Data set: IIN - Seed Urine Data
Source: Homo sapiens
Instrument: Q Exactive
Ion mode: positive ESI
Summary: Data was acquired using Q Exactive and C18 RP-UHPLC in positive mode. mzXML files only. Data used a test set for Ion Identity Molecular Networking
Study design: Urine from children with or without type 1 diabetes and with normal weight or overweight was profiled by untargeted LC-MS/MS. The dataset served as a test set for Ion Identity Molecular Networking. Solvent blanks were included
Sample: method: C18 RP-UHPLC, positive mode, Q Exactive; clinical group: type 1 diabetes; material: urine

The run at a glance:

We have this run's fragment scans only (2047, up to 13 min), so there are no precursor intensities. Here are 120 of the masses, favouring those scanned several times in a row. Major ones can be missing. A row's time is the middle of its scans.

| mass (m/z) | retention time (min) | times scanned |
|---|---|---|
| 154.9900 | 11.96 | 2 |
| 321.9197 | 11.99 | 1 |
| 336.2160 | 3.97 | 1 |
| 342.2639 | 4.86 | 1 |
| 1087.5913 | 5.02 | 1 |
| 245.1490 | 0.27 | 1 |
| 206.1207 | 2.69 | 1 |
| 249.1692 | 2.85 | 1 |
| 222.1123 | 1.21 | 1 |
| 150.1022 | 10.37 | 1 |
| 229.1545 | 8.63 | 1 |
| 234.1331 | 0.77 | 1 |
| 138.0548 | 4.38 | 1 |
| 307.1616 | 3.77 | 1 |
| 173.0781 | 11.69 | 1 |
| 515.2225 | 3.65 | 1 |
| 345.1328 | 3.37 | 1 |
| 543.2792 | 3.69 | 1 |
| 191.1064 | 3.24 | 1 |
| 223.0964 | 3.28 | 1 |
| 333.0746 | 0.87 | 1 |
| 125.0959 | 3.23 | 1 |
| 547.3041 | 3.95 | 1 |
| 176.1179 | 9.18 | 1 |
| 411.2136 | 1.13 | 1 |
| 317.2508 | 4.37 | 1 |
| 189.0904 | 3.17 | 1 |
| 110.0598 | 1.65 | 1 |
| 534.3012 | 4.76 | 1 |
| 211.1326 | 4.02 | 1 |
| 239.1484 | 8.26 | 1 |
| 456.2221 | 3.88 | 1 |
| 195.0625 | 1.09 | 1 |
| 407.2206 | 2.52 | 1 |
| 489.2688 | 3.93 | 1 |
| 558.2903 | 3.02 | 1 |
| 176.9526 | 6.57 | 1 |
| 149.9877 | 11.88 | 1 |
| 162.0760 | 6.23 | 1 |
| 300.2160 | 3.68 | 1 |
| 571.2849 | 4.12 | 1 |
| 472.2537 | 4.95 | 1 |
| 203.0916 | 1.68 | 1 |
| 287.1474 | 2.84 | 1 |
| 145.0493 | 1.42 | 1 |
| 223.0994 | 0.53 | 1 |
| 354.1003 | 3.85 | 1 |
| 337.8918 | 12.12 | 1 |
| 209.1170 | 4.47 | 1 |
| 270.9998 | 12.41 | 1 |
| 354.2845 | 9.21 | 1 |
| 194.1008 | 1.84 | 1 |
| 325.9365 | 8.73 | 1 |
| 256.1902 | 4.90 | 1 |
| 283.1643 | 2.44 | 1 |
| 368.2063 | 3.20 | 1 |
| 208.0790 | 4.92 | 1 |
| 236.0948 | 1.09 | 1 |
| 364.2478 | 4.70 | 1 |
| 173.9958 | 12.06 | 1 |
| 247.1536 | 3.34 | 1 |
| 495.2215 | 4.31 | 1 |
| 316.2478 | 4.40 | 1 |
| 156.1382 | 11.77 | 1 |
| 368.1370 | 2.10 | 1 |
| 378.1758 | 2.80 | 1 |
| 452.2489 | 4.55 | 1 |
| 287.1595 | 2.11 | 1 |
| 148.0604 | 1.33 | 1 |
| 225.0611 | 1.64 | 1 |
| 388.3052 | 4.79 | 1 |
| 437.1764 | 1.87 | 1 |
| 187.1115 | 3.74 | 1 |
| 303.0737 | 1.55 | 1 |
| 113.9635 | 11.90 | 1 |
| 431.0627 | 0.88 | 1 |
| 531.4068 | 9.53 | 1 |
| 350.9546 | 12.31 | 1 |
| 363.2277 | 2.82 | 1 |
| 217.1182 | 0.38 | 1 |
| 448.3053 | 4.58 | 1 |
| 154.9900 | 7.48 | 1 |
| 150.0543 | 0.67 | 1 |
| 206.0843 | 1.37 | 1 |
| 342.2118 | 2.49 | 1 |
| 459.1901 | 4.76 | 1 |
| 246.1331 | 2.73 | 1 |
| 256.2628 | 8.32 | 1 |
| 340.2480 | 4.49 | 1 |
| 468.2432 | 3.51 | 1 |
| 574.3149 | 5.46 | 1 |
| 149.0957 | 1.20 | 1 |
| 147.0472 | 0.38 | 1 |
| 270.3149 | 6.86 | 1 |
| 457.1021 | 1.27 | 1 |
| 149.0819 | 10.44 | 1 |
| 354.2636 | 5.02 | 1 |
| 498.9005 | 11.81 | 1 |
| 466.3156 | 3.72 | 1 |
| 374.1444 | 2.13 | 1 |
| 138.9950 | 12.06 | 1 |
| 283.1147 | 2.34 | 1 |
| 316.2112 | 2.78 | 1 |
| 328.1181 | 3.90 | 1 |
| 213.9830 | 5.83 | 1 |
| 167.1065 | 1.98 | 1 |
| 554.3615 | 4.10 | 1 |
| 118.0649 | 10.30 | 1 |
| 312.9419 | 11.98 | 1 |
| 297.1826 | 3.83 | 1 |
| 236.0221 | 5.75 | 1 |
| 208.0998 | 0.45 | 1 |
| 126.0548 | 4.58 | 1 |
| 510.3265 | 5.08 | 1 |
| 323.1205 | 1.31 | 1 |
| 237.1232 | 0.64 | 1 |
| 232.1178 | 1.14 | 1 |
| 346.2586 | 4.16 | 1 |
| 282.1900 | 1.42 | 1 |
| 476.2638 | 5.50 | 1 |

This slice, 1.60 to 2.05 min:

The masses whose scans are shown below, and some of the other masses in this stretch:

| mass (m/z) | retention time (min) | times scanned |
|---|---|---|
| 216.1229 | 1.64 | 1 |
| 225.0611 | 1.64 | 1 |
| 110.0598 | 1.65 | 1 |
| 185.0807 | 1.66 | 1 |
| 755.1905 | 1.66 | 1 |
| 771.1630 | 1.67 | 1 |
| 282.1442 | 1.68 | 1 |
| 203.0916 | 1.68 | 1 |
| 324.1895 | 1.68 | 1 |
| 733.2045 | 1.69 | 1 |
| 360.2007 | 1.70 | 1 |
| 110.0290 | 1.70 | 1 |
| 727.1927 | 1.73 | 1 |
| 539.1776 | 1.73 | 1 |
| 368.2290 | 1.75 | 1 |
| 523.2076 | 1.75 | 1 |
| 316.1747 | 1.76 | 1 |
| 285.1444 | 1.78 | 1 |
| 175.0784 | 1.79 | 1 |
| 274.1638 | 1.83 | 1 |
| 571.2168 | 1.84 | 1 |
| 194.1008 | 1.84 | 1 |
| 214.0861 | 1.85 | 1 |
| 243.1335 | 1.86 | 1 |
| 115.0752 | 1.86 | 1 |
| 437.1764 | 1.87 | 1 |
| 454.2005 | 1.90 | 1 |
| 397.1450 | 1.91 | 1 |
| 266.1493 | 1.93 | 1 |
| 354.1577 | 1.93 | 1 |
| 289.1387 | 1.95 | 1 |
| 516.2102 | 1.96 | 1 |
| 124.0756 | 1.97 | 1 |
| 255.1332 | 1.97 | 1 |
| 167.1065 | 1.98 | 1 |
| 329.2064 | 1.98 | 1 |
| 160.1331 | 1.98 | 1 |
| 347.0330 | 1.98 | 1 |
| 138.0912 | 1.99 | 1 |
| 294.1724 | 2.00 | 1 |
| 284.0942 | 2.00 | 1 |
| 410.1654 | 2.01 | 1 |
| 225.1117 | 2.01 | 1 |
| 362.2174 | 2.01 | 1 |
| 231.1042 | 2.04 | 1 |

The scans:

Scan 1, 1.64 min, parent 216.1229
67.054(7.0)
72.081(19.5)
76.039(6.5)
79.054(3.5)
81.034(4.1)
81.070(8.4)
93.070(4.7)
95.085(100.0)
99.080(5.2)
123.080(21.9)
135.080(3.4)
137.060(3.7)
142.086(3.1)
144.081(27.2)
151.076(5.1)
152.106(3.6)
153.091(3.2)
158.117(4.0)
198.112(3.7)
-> Ion C10H18NO4+, likely [M+H]+ of C10H17NO4; structure open. Confidence 0.80. Class: Carboxylic acids and derivatives.
Peaks: 67.054 C5H7+ | 72.081 C4H10N+ | 76.039 C2H6NO2+ | 81.034 C5H5O+ | 81.070 C6H9+ | 93.070 C7H9+ | 95.085 C7H11+ | 99.080 C6H11O+ | 123.080 C8H11O+ (C2H7NO3 lost) | 144.081 C10H10N+ | 151.076 C9H11O2+

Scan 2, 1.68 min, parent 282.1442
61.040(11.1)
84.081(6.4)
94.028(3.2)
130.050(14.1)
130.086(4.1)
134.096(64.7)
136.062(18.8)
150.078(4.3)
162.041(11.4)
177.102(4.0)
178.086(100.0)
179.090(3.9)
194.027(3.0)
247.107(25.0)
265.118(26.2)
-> Ion C13H20N3O4+, likely [M+NH4]+ of C13H16N2O4; structure open. Confidence 0.91. Class: Carboxylic acids and derivatives.
Peaks: 84.081 C5H10N+ | 130.050 C5H8NO3+ | 130.086 C6H12NO2+ | 134.096 C9H12N+ | 177.102 C10H13N2O+ | 178.086 C10H12NO2+ | 247.107 C13H15N2O3+ (H2O + NH3 lost) | 265.118 C13H17N2O4+ (NH3 lost)

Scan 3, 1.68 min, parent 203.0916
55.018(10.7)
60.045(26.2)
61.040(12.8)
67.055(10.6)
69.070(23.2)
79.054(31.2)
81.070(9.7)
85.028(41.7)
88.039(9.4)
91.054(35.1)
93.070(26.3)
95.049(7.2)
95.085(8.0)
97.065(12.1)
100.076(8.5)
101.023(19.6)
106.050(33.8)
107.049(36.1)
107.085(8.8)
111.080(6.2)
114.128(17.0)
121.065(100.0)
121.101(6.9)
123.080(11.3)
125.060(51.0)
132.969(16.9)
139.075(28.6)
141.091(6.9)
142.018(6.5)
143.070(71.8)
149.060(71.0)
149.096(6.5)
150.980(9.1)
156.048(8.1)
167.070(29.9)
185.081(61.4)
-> Composition C9H15O5+; not identified further. Confidence 1.00.
Peaks: 55.018 C3H3O+ | 67.055 C5H7+ | 69.070 C5H9+ | 79.054 C6H7+ | 81.070 C6H9+ | 85.028 C4H5O2+ | 91.054 C7H7+ | 93.070 C7H9+ | 95.049 C6H7O+ | 95.085 C7H11+ | 97.065 C6H9O+ | 101.023 C4H5O3+ | 107.049 C7H7O+ | 107.085 C8H11+ (CH4O5 lost) | 111.080 C7H11O+ (C2H4O4 lost) | 121.065 C8H9O+ | 123.080 C8H11O+ (CH4O4 lost) | 125.060 C7H9O2+ (C2H6O3 lost) | 139.075 C8H11O2+ (CH2O2 + H2O lost) | 141.091 C8H13O2+ (CH2O3 lost) | 143.070 C7H11O3+ (C2H4O2 lost) | 149.060 C9H9O2+ (3 H2O lost) | 167.070 C9H11O3+ (2 H2O lost) | 185.081 C9H13O4+ (H2O lost)

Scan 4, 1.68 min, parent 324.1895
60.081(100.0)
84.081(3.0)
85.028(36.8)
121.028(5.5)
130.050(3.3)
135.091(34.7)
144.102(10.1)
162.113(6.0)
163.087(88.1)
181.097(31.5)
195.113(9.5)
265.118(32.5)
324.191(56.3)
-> Tentative composition C16H26N3O4+. Confidence 0.63.
Peaks: 60.081 C3H10N+ | 85.028 C4H5O2+ | 121.028 C7H5O2+ | 135.091 C8H11N2+ | 144.102 C7H14NO2+ | 162.113 C7H16NO3+ | 163.087 C9H11N2O+ | 181.097 C9H13N2O2+ | 195.113 C10H15N2O2+ | 265.118 C13H17N2O4+ (C3H9N lost) | 324.191 C16H26N3O4+ (precursor)

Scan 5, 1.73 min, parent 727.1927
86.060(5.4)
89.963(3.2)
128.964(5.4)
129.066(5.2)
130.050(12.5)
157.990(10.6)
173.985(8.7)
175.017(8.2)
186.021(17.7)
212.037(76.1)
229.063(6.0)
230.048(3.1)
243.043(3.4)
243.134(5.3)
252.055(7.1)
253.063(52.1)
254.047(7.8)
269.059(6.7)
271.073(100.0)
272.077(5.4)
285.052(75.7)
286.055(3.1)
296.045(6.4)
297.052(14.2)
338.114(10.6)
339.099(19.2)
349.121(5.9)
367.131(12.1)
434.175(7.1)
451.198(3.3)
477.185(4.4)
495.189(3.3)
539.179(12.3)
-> Low-mass fragments fit 130.050 C5H8NO3+, 129.066 C5H9N2O2+, 86.060 C4H8NO+. Formula: undetermined. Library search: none.

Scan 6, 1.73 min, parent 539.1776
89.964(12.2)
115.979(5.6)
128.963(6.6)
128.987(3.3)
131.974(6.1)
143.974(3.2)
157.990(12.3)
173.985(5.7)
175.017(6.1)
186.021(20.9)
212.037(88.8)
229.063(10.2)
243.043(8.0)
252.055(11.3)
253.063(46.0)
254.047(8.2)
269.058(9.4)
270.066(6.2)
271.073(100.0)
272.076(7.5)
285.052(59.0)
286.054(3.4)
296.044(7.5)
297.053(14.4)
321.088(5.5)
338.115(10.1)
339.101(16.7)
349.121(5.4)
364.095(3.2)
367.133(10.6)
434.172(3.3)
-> Candidate ion formulas, none certain: C29H28N2NaO7+, score 0.09. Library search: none.

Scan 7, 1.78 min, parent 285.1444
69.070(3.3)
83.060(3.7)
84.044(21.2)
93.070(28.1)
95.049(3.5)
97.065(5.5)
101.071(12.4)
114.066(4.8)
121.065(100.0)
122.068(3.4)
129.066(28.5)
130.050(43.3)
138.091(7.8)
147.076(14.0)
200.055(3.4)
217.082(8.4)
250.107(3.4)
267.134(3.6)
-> Ion C13H21N2O5+, likely [M+H]+ of C13H20N2O5; structure open. Confidence 0.92. Class: Carboxylic acids and derivatives.
Peaks: 84.044 C4H6NO+ | 93.070 C7H9+ | 97.065 C6H9O+ | 101.071 C4H9N2O+ | 121.065 C8H9O+ | 129.066 C5H9N2O2+ | 130.050 C5H8NO3+ | 138.091 C8H12NO+ | 147.076 C5H11N2O3+ | 217.082 C8H13N2O5+ (C5H8 lost)

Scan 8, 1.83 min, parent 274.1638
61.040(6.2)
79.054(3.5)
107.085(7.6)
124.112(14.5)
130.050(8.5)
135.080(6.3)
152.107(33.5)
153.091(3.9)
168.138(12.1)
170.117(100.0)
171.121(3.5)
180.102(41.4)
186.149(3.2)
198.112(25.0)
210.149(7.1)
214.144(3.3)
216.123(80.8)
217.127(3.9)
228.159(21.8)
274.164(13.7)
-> Ion C13H24NO5+, likely [M+H]+ of C13H23NO5; structure open. Confidence 0.82. Class: Carboxylic acids and derivatives.
Peaks: 107.085 C8H11+ | 124.112 C8H14N+ | 130.050 C5H8NO3+ | 135.080 C9H11O+ | 152.107 C9H14NO+ | 168.138 C10H18NO+ | 170.117 C9H16NO2+ | 180.102 C10H14NO2+ | 198.112 C10H16NO3+ (C3H8O2 lost) | 210.149 C12H20NO2+ (CH2O2 + H2O lost) | 216.123 C10H18NO4+ (C3H6O lost) | 228.159 C12H22NO3+ (CH2O2 lost) | 274.164 C13H24NO5+ (precursor)

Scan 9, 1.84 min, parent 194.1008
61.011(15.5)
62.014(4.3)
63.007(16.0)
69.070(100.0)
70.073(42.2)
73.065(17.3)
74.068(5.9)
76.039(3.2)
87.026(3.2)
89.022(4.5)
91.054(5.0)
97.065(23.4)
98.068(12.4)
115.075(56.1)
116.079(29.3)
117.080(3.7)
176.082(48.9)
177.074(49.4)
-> Neutral losses: NH3 to 177.074. Low-mass fragments fit 115.075 C6H11O2+, 91.054 C7H7+, 73.065 C4H9O+, 69.070 C5H9+. Formula: undetermined. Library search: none.

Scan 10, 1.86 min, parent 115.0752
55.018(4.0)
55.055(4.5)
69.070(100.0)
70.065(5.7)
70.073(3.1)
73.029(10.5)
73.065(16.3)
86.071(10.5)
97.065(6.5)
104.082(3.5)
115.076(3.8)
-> Composition C6H11O2+; not identified further. Confidence 1.00. Class: Lactones.
Peaks: 55.018 C3H3O+ (C3H8O lost) | 55.055 C4H7+ (C2H4O2 lost) | 69.070 C5H9+ (CH2O2 lost) | 73.029 C3H5O2+ (C3H6 lost) | 73.065 C4H9O+ (C2H2O lost) | 97.065 C6H9O+ (H2O lost) | 115.076 C6H11O2+ (precursor)

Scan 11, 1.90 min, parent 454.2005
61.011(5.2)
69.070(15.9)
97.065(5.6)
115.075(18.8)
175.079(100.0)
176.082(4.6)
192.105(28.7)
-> Low-mass fragments fit 115.075 C6H11O2+, 97.065 C6H9O+, 69.070 C5H9+. Candidate ion formulas, none certain: C21H32N3O6S+, score 0.29. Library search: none.

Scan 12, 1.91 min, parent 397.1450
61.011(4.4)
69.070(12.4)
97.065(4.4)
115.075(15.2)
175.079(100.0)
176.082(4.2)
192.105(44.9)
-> Low-mass fragments fit 115.075 C6H11O2+, 69.070 C5H9+. Candidate ion formulas, none certain: C18H26ClN4O2S+, score 0.22. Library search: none.

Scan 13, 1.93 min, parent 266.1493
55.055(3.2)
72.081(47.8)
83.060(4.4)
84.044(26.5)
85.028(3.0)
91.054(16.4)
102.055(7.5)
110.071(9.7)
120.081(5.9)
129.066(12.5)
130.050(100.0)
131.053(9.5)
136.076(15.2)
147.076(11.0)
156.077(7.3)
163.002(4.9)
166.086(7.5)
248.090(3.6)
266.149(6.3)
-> Tentative composition C13H20N3O3+. Confidence 0.65.
Peaks: 72.081 C4H10N+ | 83.060 C4H7N2+ | 84.044 C4H6NO+ | 91.054 C7H7+ | 102.055 C4H8NO2+ | 110.071 C5H8N3+ | 120.081 C8H10N+ | 129.066 C5H9N2O2+ | 130.050 C5H8NO3+ | 136.076 C8H10NO+ | 147.076 C5H11N2O3+ | 156.077 C6H10N3O2+ | 166.086 C9H12NO2+ | 266.149 C13H20N3O3+ (precursor)

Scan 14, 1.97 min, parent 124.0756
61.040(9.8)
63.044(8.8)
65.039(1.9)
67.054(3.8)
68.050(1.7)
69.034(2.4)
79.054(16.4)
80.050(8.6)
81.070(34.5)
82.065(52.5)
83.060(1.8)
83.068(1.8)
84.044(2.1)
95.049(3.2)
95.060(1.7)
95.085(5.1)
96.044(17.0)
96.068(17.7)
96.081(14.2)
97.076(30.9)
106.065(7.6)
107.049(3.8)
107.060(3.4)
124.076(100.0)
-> Composition C7H10NO+; not identified further. Confidence 0.98.
Peaks: 67.054 C5H7+ (C2H3NO lost) | 69.034 C4H5O+ (C3H5N lost) | 79.054 C6H7+ (CH3NO lost) | 80.050 C5H6N+ (C2H4O lost) | 81.070 C6H9+ (HNCO lost) | 82.065 C5H8N+ (C2H2O lost) | 84.044 C4H6NO+ (C3H4 lost) | 95.049 C6H7O+ (CH3N lost) | 96.044 C5H6NO+ (C2H4 lost) | 96.081 C6H10N+ (CO lost) | 106.065 C7H8N+ (H2O lost) | 107.049 C7H7O+ (NH3 lost) | 124.076 C7H10NO+ (precursor)

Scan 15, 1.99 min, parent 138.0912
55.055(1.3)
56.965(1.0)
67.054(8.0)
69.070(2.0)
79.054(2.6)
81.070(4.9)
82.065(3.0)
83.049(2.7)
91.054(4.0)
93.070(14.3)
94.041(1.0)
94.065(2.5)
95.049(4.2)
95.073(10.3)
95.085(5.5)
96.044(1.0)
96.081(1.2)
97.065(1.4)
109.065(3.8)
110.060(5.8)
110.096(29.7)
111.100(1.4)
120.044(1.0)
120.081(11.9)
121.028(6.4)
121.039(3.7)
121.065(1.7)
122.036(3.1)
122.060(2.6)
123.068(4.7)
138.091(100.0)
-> Composition C8H12NO+; not identified further. May be an in-source fragment. Confidence 1.00.
Peaks: 55.055 C4H7+ (C4H5NO lost) | 67.054 C5H7+ (C3H5NO lost) | 69.070 C5H9+ (C3H3NO lost) | 79.054 C6H7+ (C2H5NO lost) | 81.070 C6H9+ (C2H3NO lost) | 82.065 C5H8N+ (C3H4O lost) | 83.049 C5H7O+ (C3H5N lost) | 91.054 C7H7+ (CH5NO lost) | 93.070 C7H9+ (CH3NO lost) | 94.065 C6H8N+ (C2H4O lost) | 95.049 C6H7O+ (C2H5N lost) | 95.085 C7H11+ (HNCO lost) | 96.081 C6H10N+ (C2H2O lost) | 97.065 C6H9O+ (C2H3N lost) | 109.065 C7H9O+ (CH3N lost) | 110.060 C6H8NO+ (C2H4 lost) | 110.096 C7H12N+ (CO lost) | 120.081 C8H10N+ (H2O lost) | 121.065 C8H9O+ (NH3 lost) | 122.060 C7H8NO+ (CH4 lost) | 123.068 C7H9NO+• | 138.091 C8H12NO+ (precursor)

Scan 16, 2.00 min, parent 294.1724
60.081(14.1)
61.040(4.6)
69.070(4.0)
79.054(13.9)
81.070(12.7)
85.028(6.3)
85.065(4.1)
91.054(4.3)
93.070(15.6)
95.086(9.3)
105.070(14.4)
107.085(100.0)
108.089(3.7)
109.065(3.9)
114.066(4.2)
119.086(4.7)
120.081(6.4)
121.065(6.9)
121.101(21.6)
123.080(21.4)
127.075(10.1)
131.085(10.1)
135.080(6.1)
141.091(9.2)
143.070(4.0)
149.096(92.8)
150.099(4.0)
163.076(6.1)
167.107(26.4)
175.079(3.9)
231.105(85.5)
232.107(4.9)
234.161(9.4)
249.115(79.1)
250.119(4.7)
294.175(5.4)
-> Neutral losses: C2H7N to 249.115. Candidate ion formulas, none certain: C13H28NO4S+, score 0.59. If right, neutral C13H27NO4S, [M+H]+. If C13H28NO4S+: assigned ions: 249.115 C11H21O4S+, 231.105 C11H19O3S+, 167.107 C10H15O2+, 149.096 C10H13O+, 141.091 C8H13O2+, 135.080 C9H11O+, 131.085 C10H11+, 127.075 C7H11O2+, 123.080 C8H11O+, 121.101 C9H13+, 121.065 C8H9O+, 120.081 C8H10N+, 119.086 C9H11+, 107.085 C8H11+, 105.070 C8H9+, 95.086 C7H11+, 93.070 C7H9+, 91.054 C7H7+, 85.065 C5H9O+, 85.028 C4H5O2+, 81.070 C6H9+, 79.054 C6H7+, 60.081 C3H10N+. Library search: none.

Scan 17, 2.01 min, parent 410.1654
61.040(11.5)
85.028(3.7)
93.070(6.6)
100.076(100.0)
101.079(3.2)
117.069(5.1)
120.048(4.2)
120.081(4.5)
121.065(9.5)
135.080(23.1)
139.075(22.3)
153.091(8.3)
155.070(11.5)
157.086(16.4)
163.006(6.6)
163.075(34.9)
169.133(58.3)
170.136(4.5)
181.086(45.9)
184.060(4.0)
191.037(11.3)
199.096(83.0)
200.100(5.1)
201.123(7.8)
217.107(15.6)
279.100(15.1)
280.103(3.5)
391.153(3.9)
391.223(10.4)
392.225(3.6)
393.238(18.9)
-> Composition C16H28NO11+; not identified further. Confidence 0.95.
Peaks: 93.070 C7H9+ | 117.069 C9H9+ | 121.065 C8H9O+ | 135.080 C9H11O+ | 139.075 C8H11O2+ | 153.091 C9H13O2+ | 155.070 C8H11O3+ | 157.086 C8H13O3+ | 163.075 C10H11O2+ | 181.086 C10H13O3+ | 184.060 C8H10NO4+ | 199.096 C10H15O4+ | 217.107 C10H17O5+

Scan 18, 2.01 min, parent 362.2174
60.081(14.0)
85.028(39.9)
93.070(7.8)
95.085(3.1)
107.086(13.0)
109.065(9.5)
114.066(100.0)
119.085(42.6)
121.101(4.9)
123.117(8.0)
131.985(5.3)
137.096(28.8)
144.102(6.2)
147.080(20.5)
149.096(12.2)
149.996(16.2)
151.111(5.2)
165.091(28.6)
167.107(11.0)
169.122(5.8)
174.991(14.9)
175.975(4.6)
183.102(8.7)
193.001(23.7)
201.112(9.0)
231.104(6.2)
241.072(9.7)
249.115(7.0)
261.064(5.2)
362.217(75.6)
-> Tentative composition C17H32NO7+. Another ion of the same compound would help confirm this. Confidence 0.73.
Peaks: 60.081 C3H10N+ | 85.028 C4H5O2+ | 93.070 C7H9+ | 107.086 C8H11+ | 109.065 C7H9O+ | 119.085 C9H11+ | 121.101 C9H13+ | 123.117 C9H15+ | 137.096 C9H13O+ | 144.102 C7H14NO2+ | 147.080 C10H11O+ | 149.096 C10H13O+ | 151.111 C10H15O+ | 165.091 C10H13O2+ | 167.107 C10H15O2+ | 169.122 C10H17O2+ | 183.102 C10H15O3+ | 201.112 C10H17O4+ | 362.217 C17H32NO7+ (precursor)

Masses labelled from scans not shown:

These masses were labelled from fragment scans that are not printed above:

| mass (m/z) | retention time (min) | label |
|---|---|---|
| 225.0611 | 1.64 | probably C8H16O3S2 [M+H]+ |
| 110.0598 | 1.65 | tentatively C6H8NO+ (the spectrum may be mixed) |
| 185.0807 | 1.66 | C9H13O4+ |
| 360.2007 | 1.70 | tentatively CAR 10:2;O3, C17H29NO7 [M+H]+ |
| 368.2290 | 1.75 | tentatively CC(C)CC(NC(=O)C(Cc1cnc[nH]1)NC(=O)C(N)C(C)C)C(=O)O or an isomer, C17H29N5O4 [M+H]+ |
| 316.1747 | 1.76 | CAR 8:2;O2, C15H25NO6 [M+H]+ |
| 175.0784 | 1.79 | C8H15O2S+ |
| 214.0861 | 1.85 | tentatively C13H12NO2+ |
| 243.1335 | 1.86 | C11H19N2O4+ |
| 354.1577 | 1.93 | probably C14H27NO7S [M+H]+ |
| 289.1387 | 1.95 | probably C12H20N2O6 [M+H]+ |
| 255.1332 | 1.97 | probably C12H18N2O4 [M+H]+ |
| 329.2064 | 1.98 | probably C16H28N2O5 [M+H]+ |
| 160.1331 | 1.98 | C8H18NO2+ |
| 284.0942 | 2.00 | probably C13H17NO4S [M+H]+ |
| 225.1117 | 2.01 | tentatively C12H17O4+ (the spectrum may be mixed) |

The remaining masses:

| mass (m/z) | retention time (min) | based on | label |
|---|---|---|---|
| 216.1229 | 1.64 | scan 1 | probably C10H17NO4 [M+H]+ |
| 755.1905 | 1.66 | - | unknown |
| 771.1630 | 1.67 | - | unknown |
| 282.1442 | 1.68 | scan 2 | probably C13H16N2O4 [M+NH4]+ |
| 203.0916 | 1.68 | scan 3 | C9H15O5+ |
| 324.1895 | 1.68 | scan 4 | tentatively C16H26N3O4+ |
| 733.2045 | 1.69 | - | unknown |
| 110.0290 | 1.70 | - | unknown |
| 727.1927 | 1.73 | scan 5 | unknown |
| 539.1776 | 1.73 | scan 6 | unknown |
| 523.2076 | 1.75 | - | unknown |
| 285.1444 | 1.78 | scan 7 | probably C13H20N2O5 [M+H]+ |
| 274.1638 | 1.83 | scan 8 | probably C13H23NO5 [M+H]+ |
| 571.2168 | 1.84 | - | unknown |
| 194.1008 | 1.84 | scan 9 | unknown |
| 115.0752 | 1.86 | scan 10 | C6H11O2+ |
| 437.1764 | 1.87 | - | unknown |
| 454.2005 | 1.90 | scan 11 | unknown |
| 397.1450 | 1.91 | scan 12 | unknown |
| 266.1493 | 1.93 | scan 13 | tentatively C13H20N3O3+ |
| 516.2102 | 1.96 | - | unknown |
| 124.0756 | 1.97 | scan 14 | C7H10NO+ |
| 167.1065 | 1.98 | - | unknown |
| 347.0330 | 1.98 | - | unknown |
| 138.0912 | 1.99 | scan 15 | C8H12NO+ |
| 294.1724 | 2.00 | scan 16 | unknown |
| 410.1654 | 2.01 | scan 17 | C16H28NO11+ |
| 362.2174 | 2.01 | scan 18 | tentatively C17H32NO7+ |
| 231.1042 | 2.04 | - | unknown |